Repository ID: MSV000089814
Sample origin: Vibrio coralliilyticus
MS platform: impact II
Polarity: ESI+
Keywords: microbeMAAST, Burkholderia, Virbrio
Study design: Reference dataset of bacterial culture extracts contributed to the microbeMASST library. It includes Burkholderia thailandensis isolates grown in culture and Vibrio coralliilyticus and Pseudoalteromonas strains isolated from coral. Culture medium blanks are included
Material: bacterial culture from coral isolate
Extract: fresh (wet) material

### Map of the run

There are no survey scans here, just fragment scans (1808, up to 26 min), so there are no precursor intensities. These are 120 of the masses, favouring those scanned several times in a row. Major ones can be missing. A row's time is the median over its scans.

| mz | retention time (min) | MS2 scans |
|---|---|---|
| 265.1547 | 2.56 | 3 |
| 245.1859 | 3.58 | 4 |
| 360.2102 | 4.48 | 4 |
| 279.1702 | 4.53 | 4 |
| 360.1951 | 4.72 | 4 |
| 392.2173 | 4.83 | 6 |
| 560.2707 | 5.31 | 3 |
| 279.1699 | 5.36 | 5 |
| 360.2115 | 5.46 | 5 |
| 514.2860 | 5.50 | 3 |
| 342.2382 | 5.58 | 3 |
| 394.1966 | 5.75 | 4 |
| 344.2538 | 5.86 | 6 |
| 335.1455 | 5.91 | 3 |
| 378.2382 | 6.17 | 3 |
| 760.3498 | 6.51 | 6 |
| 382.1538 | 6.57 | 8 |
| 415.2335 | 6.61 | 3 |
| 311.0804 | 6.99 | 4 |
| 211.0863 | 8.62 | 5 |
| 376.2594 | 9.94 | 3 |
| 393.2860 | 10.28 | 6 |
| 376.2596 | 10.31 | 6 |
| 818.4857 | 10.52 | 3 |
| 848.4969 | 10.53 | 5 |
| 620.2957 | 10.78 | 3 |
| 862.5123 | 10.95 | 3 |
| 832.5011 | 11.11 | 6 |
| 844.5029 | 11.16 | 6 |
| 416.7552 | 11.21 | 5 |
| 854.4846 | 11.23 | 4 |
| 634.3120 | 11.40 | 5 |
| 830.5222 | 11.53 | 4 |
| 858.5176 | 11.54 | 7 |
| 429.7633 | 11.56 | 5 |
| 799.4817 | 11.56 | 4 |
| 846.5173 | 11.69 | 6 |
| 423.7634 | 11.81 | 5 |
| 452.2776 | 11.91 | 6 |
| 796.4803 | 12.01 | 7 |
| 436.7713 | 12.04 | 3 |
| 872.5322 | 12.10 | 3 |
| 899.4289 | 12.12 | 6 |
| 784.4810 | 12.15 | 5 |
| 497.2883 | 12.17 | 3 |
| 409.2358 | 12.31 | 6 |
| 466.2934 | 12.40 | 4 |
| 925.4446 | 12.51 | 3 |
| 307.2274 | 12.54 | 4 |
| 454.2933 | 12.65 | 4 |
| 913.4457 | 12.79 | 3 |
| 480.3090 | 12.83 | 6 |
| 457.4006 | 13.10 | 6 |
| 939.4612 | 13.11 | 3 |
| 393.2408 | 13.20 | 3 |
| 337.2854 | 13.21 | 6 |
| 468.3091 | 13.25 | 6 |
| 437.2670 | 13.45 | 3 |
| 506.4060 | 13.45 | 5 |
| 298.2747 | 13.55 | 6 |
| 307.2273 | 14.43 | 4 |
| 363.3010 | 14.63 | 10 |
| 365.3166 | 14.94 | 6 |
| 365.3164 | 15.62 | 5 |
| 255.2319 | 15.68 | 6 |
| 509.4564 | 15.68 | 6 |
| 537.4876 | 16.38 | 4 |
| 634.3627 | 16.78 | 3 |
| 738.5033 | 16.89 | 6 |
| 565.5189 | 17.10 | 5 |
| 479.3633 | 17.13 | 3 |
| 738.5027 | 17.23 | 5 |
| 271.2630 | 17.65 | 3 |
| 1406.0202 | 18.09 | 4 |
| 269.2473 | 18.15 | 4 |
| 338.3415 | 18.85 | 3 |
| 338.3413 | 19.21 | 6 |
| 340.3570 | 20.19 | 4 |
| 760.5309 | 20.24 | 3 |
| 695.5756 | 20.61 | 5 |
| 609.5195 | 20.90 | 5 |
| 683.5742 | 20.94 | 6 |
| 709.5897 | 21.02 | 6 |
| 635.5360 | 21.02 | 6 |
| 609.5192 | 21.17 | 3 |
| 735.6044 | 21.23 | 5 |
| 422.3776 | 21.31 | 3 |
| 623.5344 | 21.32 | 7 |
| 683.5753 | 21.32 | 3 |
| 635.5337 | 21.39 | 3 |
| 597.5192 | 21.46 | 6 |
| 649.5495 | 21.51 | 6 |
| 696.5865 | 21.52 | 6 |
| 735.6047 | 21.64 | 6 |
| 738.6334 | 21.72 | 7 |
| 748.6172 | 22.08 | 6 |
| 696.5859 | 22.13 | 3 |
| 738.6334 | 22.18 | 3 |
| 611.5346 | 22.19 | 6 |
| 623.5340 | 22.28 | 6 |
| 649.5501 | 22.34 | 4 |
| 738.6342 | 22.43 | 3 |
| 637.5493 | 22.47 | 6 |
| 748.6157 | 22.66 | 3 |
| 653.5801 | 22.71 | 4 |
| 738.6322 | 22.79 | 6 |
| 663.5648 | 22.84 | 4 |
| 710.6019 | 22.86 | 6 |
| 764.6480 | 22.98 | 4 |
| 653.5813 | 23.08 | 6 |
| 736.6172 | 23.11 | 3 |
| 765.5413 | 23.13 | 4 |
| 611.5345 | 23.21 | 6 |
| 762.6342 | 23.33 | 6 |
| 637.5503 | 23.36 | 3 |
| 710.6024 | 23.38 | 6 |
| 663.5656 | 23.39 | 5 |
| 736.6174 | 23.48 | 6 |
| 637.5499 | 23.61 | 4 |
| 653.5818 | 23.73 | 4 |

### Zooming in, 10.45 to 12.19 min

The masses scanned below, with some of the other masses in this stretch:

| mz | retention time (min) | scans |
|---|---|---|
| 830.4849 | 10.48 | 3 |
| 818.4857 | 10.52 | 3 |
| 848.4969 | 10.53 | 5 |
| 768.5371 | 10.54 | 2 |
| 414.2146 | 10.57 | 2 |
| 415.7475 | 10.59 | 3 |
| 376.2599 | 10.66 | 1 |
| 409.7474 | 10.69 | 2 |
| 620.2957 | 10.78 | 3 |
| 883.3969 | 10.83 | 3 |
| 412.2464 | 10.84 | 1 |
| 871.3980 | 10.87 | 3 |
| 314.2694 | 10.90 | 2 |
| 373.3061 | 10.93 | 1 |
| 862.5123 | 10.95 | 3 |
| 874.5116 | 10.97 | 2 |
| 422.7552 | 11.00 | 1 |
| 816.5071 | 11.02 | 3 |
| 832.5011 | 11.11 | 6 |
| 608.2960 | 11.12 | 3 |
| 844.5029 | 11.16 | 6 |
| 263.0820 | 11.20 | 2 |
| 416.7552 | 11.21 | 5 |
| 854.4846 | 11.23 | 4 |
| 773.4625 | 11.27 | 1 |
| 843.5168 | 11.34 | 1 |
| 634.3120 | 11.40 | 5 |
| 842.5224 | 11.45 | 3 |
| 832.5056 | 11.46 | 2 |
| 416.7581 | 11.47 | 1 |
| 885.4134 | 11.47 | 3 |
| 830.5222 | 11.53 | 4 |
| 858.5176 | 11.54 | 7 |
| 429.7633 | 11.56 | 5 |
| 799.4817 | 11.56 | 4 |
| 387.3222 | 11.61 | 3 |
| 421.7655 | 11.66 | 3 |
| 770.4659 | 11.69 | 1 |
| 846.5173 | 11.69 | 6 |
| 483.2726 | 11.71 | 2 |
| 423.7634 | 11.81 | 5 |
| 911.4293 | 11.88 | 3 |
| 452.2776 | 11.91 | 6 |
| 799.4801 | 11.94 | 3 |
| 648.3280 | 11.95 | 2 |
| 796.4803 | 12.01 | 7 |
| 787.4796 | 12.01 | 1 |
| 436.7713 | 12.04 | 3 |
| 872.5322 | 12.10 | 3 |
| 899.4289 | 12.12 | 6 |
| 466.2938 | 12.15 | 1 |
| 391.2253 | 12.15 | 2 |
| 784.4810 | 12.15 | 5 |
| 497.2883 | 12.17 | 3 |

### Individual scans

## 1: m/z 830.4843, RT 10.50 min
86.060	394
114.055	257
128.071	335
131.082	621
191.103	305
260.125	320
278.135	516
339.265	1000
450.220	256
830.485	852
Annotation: [M+H]+ of C38H67N7O13; probably Amphibactin S, CCCCCCC=CCCCCCC(=O)NC(CCCN(O)C(C)=O)C(=O)NC(CCCN(O)C(C)=O)C(=O)NC(CO)C(=O)NC(CCCN(O)C(C)=O)C(=O)O or a near isomer.
Fragment ions:
  830.485 precursor
  339.265 C19H35N2O3+
  131.082 C5H11N2O2+
  128.071 C6H10NO2+
  114.055 C5H8NO2+
  86.060 C4H8NO+

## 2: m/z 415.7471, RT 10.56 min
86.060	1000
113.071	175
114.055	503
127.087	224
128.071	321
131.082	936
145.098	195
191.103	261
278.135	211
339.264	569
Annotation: Fragments with one fitting formula: 114.055 C5H8NO2+, 113.071 C5H9N2O+, 86.060 C4H8NO+.

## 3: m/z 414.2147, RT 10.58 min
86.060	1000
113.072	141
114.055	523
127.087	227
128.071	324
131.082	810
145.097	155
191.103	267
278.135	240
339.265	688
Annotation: Best ion formula, uncertain: C21H33KN3O3+. Another ion of the same compound would help confirm this.
Fragment ions:
  145.097 C6H13N2O2+
  131.082 C5H11N2O2+
  128.071 C6H10NO2+
  127.087 C6H11N2O+
  114.055 C5H8NO2+
  113.072 C5H9N2O+
  86.060 C4H8NO+

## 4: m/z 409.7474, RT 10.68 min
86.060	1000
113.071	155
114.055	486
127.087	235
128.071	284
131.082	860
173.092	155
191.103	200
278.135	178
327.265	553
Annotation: Fragments with one fitting formula: 128.071 C6H10NO2+, 114.055 C5H8NO2+, 113.071 C5H9N2O+, 86.060 C4H8NO+.

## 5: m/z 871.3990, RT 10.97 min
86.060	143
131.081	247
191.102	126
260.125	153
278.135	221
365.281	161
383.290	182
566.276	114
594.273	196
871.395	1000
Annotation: Fragments with one fitting formula: 86.060 C4H8NO+.

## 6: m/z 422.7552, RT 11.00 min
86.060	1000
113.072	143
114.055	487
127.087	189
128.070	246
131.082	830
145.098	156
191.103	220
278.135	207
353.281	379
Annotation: Fragments with one fitting formula: 127.087 C6H11N2O+, 114.055 C5H8NO2+, 113.072 C5H9N2O+, 86.060 C4H8NO+.

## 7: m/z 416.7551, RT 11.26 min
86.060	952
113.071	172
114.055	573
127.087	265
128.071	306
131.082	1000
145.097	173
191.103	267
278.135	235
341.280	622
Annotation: Fragments with one fitting formula: 114.055 C5H8NO2+, 113.071 C5H9N2O+, 86.060 C4H8NO+.

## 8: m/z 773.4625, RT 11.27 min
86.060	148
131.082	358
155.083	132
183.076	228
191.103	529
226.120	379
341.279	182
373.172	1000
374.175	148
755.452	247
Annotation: Losses from the precursor: H2O to 755.452. Fragments with one fitting formula: 86.060 C4H8NO+.

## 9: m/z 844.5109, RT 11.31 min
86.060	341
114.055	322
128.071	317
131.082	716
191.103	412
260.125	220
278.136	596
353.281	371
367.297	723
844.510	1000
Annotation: Fragments with one fitting formula: 114.055 C5H8NO2+, 86.060 C4H8NO+.

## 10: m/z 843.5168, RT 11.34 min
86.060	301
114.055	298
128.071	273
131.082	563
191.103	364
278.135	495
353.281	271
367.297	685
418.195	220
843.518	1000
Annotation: Fragments with one fitting formula: 114.055 C5H8NO2+, 86.060 C4H8NO+.

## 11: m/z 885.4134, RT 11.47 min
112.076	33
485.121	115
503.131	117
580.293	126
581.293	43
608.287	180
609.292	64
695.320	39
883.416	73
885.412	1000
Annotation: Fragments with one fitting formula: 112.076 C6H10NO+.

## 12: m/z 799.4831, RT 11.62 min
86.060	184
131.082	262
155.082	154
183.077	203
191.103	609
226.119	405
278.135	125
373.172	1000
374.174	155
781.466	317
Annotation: Fragments with one fitting formula: 86.060 C4H8NO+.

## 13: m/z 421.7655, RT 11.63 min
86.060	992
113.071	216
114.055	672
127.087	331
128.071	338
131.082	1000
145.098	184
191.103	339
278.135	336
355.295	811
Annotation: Fragments with one fitting formula: 114.055 C5H8NO2+, 113.071 C5H9N2O+, 86.060 C4H8NO+.

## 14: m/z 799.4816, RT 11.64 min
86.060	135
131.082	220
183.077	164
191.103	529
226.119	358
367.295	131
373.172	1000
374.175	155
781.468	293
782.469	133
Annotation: Losses from the precursor: H2O to 781.468. Fragments with one fitting formula: 86.060 C4H8NO+.

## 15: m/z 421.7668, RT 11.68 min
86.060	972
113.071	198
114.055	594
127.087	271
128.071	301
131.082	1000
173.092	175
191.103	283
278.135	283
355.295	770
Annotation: Fragments with one fitting formula: 114.055 C5H8NO2+, 113.071 C5H9N2O+, 86.060 C4H8NO+.

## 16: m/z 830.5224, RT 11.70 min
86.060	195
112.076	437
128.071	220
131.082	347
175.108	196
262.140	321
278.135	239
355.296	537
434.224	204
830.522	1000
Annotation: Best ion formula, uncertain: C39H72N7O12+.
Fragment ions:
  830.522 precursor
  355.296 C20H39N2O3+
  175.108 C7H15N2O3+
  131.082 C5H11N2O2+
  128.071 C6H10NO2+
  112.076 C6H10NO+
  86.060 C4H8NO+

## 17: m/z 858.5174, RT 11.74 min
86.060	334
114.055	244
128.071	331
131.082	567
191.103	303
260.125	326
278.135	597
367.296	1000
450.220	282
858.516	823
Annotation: Ion C40H72N7O13+, likely [M+H]+ of C40H71N7O13; structure open.
Possible structures for C40H71N7O13 [M+H]+ (probability):
  21% CCCCCCC=CCCCCCCCC(=O)NC(CCCN(O)C(C)=O)C(=O)NC(CCCN(O)C(C)=O)C(=O)NC(CO)C(=O)NC(CCCN(O)C(C)=O)C(=O)O (in silico)
  79% something else
Fragment ions:
  858.516 precursor
  367.296 C21H39N2O3+
  131.082 C5H11N2O2+
  128.071 C6H10NO2+
  114.055 C5H8NO2+
  86.060 C4H8NO+

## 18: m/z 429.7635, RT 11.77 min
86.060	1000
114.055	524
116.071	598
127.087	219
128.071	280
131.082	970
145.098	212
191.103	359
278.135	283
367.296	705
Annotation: Fragments with one fitting formula: 128.071 C6H10NO2+, 116.071 C5H10NO2+, 114.055 C5H8NO2+, 86.060 C4H8NO+.

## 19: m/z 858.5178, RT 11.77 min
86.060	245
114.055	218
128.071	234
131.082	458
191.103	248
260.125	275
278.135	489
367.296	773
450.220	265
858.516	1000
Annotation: Ion C40H72N7O13+, likely [M+H]+ of C40H71N7O13; structure open. Likely class: Carboxylic acids and derivatives.
Possible structures for C40H71N7O13 [M+H]+ (probability):
  21% CCCCCCC=CCCCCCCCC(=O)NC(CCCN(O)C(C)=O)C(=O)NC(CCCN(O)C(C)=O)C(=O)NC(CO)C(=O)NC(CCCN(O)C(C)=O)C(=O)O (in silico)
  79% something else
Fragment ions:
  858.516 precursor
  367.296 C21H39N2O3+
  131.082 C5H11N2O2+
  128.071 C6H10NO2+
  114.055 C5H8NO2+
  86.060 C4H8NO+

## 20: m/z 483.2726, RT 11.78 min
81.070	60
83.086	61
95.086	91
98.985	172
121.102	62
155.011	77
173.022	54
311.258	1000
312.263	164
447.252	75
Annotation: Ion C22H44O9P+, likely [M+H]+ of C22H43O9P; structure open.
Fragment ions:
  447.252 C22H40O7P+ (2 H2O lost)
  311.258 C19H35O3+ (C3H9O6P lost)
  155.011 C3H8O5P+
  121.102 C9H13+
  98.985 H4O4P+
  95.086 C7H11+
  83.086 C6H11+
  81.070 C6H9+

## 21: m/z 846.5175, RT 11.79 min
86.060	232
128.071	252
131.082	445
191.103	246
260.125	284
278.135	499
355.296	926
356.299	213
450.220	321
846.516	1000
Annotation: Ion C39H72N7O13+, likely [M+H]+ of C39H71N7O13; structure open.
Possible structures for C39H71N7O13 [M+H]+ (probability):
  11% CCCCCCCCCCCCCCC(=O)NC(CCCN(O)C(C)=O)C(=O)NC(CCCN(O)C(C)=O)C(=O)NC(CO)C(=O)NC(CCCN(O)C(C)=O)C(=O)O (in silico)
  6% CC(=O)N(O)CCCC(NC(=O)C(CO)NC(=O)C(CCCN(O)C(C)=O)NC(=O)C(CCCN(O)C(C)=O)NC(=O)CCCCCCCCCCCC(C)C)C(=O)O (in silico)
  3% CCC(C)CCCCCCCCCCC(=O)NC(CCCN(O)C(C)=O)C(=O)NC(CCCN(O)C(C)=O)C(=O)NC(CO)C(=O)NC(CCCN(O)C(C)=O)C(=O)O (in silico)
  80% something else
Fragment ions:
  846.516 precursor
  355.296 C20H39N2O3+
  131.082 C5H11N2O2+
  128.071 C6H10NO2+
  86.060 C4H8NO+

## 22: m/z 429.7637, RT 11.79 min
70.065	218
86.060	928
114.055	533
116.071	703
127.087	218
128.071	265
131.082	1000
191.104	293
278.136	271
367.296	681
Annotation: Fragments with one fitting formula: 127.087 C6H11N2O+, 116.071 C5H10NO2+, 114.055 C5H8NO2+, 86.060 C4H8NO+, 70.065 C4H8N+. Commonly read as 70.065 (proline immonium), though other structures fit.

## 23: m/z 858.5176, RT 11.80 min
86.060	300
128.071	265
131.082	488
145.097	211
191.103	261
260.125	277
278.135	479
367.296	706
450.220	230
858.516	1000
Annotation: Ion C40H72N7O13+, likely [M+H]+ of C40H71N7O13; structure open. Likely class: Carboxylic acids and derivatives.
Possible structures for C40H71N7O13 [M+H]+ (probability):
  21% CCCCCCC=CCCCCCCCC(=O)NC(CCCN(O)C(C)=O)C(=O)NC(CCCN(O)C(C)=O)C(=O)NC(CO)C(=O)NC(CCCN(O)C(C)=O)C(=O)O (in silico)
  79% something else
Fragment ions:
  858.516 precursor
  367.296 C21H39N2O3+
  145.097 C6H13N2O2+
  131.082 C5H11N2O2+
  128.071 C6H10NO2+
  86.060 C4H8NO+

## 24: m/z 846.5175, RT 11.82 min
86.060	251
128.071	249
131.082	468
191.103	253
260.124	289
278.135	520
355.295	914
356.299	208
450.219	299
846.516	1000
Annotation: Ion C39H72N7O13+, likely [M+H]+ of C39H71N7O13; structure open.
Possible structures for C39H71N7O13 [M+H]+ (probability):
  11% CCCCCCCCCCCCCCC(=O)NC(CCCN(O)C(C)=O)C(=O)NC(CCCN(O)C(C)=O)C(=O)NC(CO)C(=O)NC(CCCN(O)C(C)=O)C(=O)O (in silico)
  6% CC(=O)N(O)CCCC(NC(=O)C(CO)NC(=O)C(CCCN(O)C(C)=O)NC(=O)C(CCCN(O)C(C)=O)NC(=O)CCCCCCCCCCCC(C)C)C(=O)O (in silico)
  3% CCC(C)CCCCCCCCCCC(=O)NC(CCCN(O)C(C)=O)C(=O)NC(CCCN(O)C(C)=O)C(=O)NC(CO)C(=O)NC(CCCN(O)C(C)=O)C(=O)O (in silico)
  80% something else
Fragment ions:
  846.516 precursor
  355.295 C20H39N2O3+
  131.082 C5H11N2O2+
  128.071 C6H10NO2+
  86.060 C4H8NO+

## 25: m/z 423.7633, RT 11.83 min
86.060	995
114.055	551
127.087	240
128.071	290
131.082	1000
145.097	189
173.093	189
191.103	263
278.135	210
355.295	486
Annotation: Fragments with one fitting formula: 114.055 C5H8NO2+, 86.060 C4H8NO+.

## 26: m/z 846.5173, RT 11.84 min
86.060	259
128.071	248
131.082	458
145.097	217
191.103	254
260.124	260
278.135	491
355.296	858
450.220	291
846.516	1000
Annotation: Ion C39H72N7O13+, likely [M+H]+ of C39H71N7O13; structure open. Likely class: Carboxylic acids and derivatives.
Possible structures for C39H71N7O13 [M+H]+ (probability):
  11% CCCCCCCCCCCCCCC(=O)NC(CCCN(O)C(C)=O)C(=O)NC(CCCN(O)C(C)=O)C(=O)NC(CO)C(=O)NC(CCCN(O)C(C)=O)C(=O)O (in silico)
  6% CC(=O)N(O)CCCC(NC(=O)C(CO)NC(=O)C(CCCN(O)C(C)=O)NC(=O)C(CCCN(O)C(C)=O)NC(=O)CCCCCCCCCCCC(C)C)C(=O)O (in silico)
  3% CCC(C)CCCCCCCCCCC(=O)NC(CCCN(O)C(C)=O)C(=O)NC(CCCN(O)C(C)=O)C(=O)NC(CO)C(=O)NC(CCCN(O)C(C)=O)C(=O)O (in silico)
  80% something else
Fragment ions:
  846.516 precursor
  355.296 C20H39N2O3+
  145.097 C6H13N2O2+
  131.082 C5H11N2O2+
  128.071 C6H10NO2+
  86.060 C4H8NO+

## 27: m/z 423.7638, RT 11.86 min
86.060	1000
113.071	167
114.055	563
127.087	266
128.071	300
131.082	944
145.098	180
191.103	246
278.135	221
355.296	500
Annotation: Fragments with one fitting formula: 127.087 C6H11N2O+, 114.055 C5H8NO2+, 113.071 C5H9N2O+, 86.060 C4H8NO+.

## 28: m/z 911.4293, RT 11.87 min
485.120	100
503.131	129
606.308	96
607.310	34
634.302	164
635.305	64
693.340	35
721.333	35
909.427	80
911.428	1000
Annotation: Unassigned.

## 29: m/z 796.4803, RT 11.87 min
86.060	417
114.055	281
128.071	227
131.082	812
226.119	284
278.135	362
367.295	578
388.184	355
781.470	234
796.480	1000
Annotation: Fragments with one fitting formula: 114.055 C5H8NO2+, 86.060 C4H8NO+.

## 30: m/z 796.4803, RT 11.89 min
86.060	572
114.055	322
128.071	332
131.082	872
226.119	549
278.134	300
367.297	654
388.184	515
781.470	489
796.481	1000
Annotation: Fragments with one fitting formula: 114.055 C5H8NO2+, 86.060 C4H8NO+.

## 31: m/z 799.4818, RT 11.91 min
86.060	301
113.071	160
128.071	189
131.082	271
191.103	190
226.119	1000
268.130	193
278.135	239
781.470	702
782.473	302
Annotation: Losses from the precursor: H2O to 781.470. Fragments with one fitting formula: 128.071 C6H10NO2+, 113.071 C5H9N2O+, 86.060 C4H8NO+.

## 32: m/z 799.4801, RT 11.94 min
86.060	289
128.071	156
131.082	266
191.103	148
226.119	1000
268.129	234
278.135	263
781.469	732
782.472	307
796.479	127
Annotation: Losses from the precursor: H2O to 781.469. Fragments with one fitting formula: 86.060 C4H8NO+.

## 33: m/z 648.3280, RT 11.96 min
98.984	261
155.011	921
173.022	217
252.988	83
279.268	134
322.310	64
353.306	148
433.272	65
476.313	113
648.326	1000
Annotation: Unknown.

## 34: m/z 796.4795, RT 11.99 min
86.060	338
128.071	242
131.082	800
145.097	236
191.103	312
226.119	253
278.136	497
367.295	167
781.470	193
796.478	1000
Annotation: Fragments with one fitting formula: 128.071 C6H10NO2+, 86.060 C4H8NO+.

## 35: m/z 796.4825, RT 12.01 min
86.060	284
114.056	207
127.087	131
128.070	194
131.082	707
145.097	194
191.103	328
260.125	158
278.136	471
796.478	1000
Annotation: Fragments with one fitting formula: 114.056 C5H8NO2+, 86.060 C4H8NO+.

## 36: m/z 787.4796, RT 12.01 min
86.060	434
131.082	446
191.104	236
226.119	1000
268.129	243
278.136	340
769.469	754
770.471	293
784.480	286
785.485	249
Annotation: Losses from the precursor: H2O to 769.469. Fragments with one fitting formula: 86.060 C4H8NO+.

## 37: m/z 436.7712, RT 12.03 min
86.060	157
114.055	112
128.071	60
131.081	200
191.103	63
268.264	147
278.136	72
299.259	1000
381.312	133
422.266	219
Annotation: Fragments with one fitting formula: 131.081 C5H11N2O2+, 128.071 C6H10NO2+, 114.055 C5H8NO2+, 86.060 C4H8NO+.

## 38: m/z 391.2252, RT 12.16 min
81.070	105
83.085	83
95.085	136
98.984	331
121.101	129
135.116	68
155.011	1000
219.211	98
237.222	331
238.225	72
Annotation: Best ion formula, uncertain: C19H36O6P+.
Fragment ions:
  237.222 C16H29O+ (C3H7O5P lost)
  219.211 C16H27+ (C3H9O6P lost)
  155.011 C3H8O5P+
  135.116 C10H15+
  121.101 C9H13+
  98.984 H4O4P+
  95.085 C7H11+
  83.085 C6H11+
  81.070 C6H9+

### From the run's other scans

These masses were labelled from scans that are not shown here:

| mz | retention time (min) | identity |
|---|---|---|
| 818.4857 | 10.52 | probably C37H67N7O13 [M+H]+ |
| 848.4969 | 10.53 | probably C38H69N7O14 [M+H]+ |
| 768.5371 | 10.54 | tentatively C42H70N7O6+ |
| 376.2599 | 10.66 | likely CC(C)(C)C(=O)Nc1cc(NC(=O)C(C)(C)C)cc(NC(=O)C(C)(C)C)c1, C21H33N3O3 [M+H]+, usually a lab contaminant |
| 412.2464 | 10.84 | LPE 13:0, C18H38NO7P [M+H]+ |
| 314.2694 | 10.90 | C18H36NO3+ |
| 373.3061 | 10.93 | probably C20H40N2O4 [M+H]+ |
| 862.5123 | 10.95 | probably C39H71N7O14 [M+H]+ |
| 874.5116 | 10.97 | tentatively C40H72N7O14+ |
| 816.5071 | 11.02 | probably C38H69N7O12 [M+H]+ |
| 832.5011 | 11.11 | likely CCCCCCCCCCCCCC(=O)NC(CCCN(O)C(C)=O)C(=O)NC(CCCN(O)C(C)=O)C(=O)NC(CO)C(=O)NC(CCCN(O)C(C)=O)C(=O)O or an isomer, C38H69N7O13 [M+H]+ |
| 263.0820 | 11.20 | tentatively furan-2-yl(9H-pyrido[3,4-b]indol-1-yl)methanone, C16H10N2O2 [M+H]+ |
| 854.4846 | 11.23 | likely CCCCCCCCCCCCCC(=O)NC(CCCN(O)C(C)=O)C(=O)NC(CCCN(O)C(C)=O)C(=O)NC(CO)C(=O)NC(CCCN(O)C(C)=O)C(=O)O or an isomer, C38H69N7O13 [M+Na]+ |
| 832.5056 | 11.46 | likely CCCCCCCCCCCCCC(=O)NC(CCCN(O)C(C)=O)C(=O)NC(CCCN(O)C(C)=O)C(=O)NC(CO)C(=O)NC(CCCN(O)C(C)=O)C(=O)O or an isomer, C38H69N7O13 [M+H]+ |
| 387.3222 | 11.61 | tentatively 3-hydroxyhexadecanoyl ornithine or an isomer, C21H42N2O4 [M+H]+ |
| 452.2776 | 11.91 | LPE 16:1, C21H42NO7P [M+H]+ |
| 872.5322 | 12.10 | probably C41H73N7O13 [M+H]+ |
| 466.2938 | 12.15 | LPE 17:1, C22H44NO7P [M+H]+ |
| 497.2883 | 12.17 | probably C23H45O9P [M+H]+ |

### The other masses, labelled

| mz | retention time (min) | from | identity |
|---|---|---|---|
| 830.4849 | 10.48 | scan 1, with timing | likely Amphibactin S or an isomer, C38H67N7O13 [M+H]+, though it may just be [M+H-H2O]+ of the molecule that gives 848.4969 (C38H69N7O14) |
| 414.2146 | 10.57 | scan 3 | tentatively C21H33KN3O3+ |
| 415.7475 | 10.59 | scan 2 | not assigned |
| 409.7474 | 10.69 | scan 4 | not assigned |
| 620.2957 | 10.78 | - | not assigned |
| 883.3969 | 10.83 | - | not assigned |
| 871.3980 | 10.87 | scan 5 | not assigned |
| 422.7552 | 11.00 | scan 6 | not assigned |
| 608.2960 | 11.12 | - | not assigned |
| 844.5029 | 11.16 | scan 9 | not assigned |
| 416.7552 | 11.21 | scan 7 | not assigned |
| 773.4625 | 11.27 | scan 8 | not assigned |
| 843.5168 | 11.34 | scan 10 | not assigned |
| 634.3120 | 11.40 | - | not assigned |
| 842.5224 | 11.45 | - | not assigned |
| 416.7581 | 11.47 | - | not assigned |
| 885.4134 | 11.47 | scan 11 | not assigned |
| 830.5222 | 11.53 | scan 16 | tentatively C39H72N7O12+ |
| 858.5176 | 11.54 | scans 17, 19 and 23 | probably C40H71N7O13 [M+H]+ |
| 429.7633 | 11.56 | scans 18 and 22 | not assigned |
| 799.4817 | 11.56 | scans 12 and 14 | not assigned |
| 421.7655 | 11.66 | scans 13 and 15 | not assigned |
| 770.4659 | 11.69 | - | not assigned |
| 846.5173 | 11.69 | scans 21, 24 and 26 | probably C39H71N7O13 [M+H]+ |
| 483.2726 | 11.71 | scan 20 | probably C22H43O9P [M+H]+ |
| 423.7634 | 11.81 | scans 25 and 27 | not assigned |
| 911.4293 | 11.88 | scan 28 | not assigned |
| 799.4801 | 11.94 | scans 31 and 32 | not assigned |
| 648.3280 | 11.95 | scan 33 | not assigned |
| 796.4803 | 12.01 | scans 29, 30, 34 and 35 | not assigned |
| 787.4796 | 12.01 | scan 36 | not assigned |
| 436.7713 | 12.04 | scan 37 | not assigned |
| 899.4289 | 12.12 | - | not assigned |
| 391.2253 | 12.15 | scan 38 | tentatively C19H36O6P+ |
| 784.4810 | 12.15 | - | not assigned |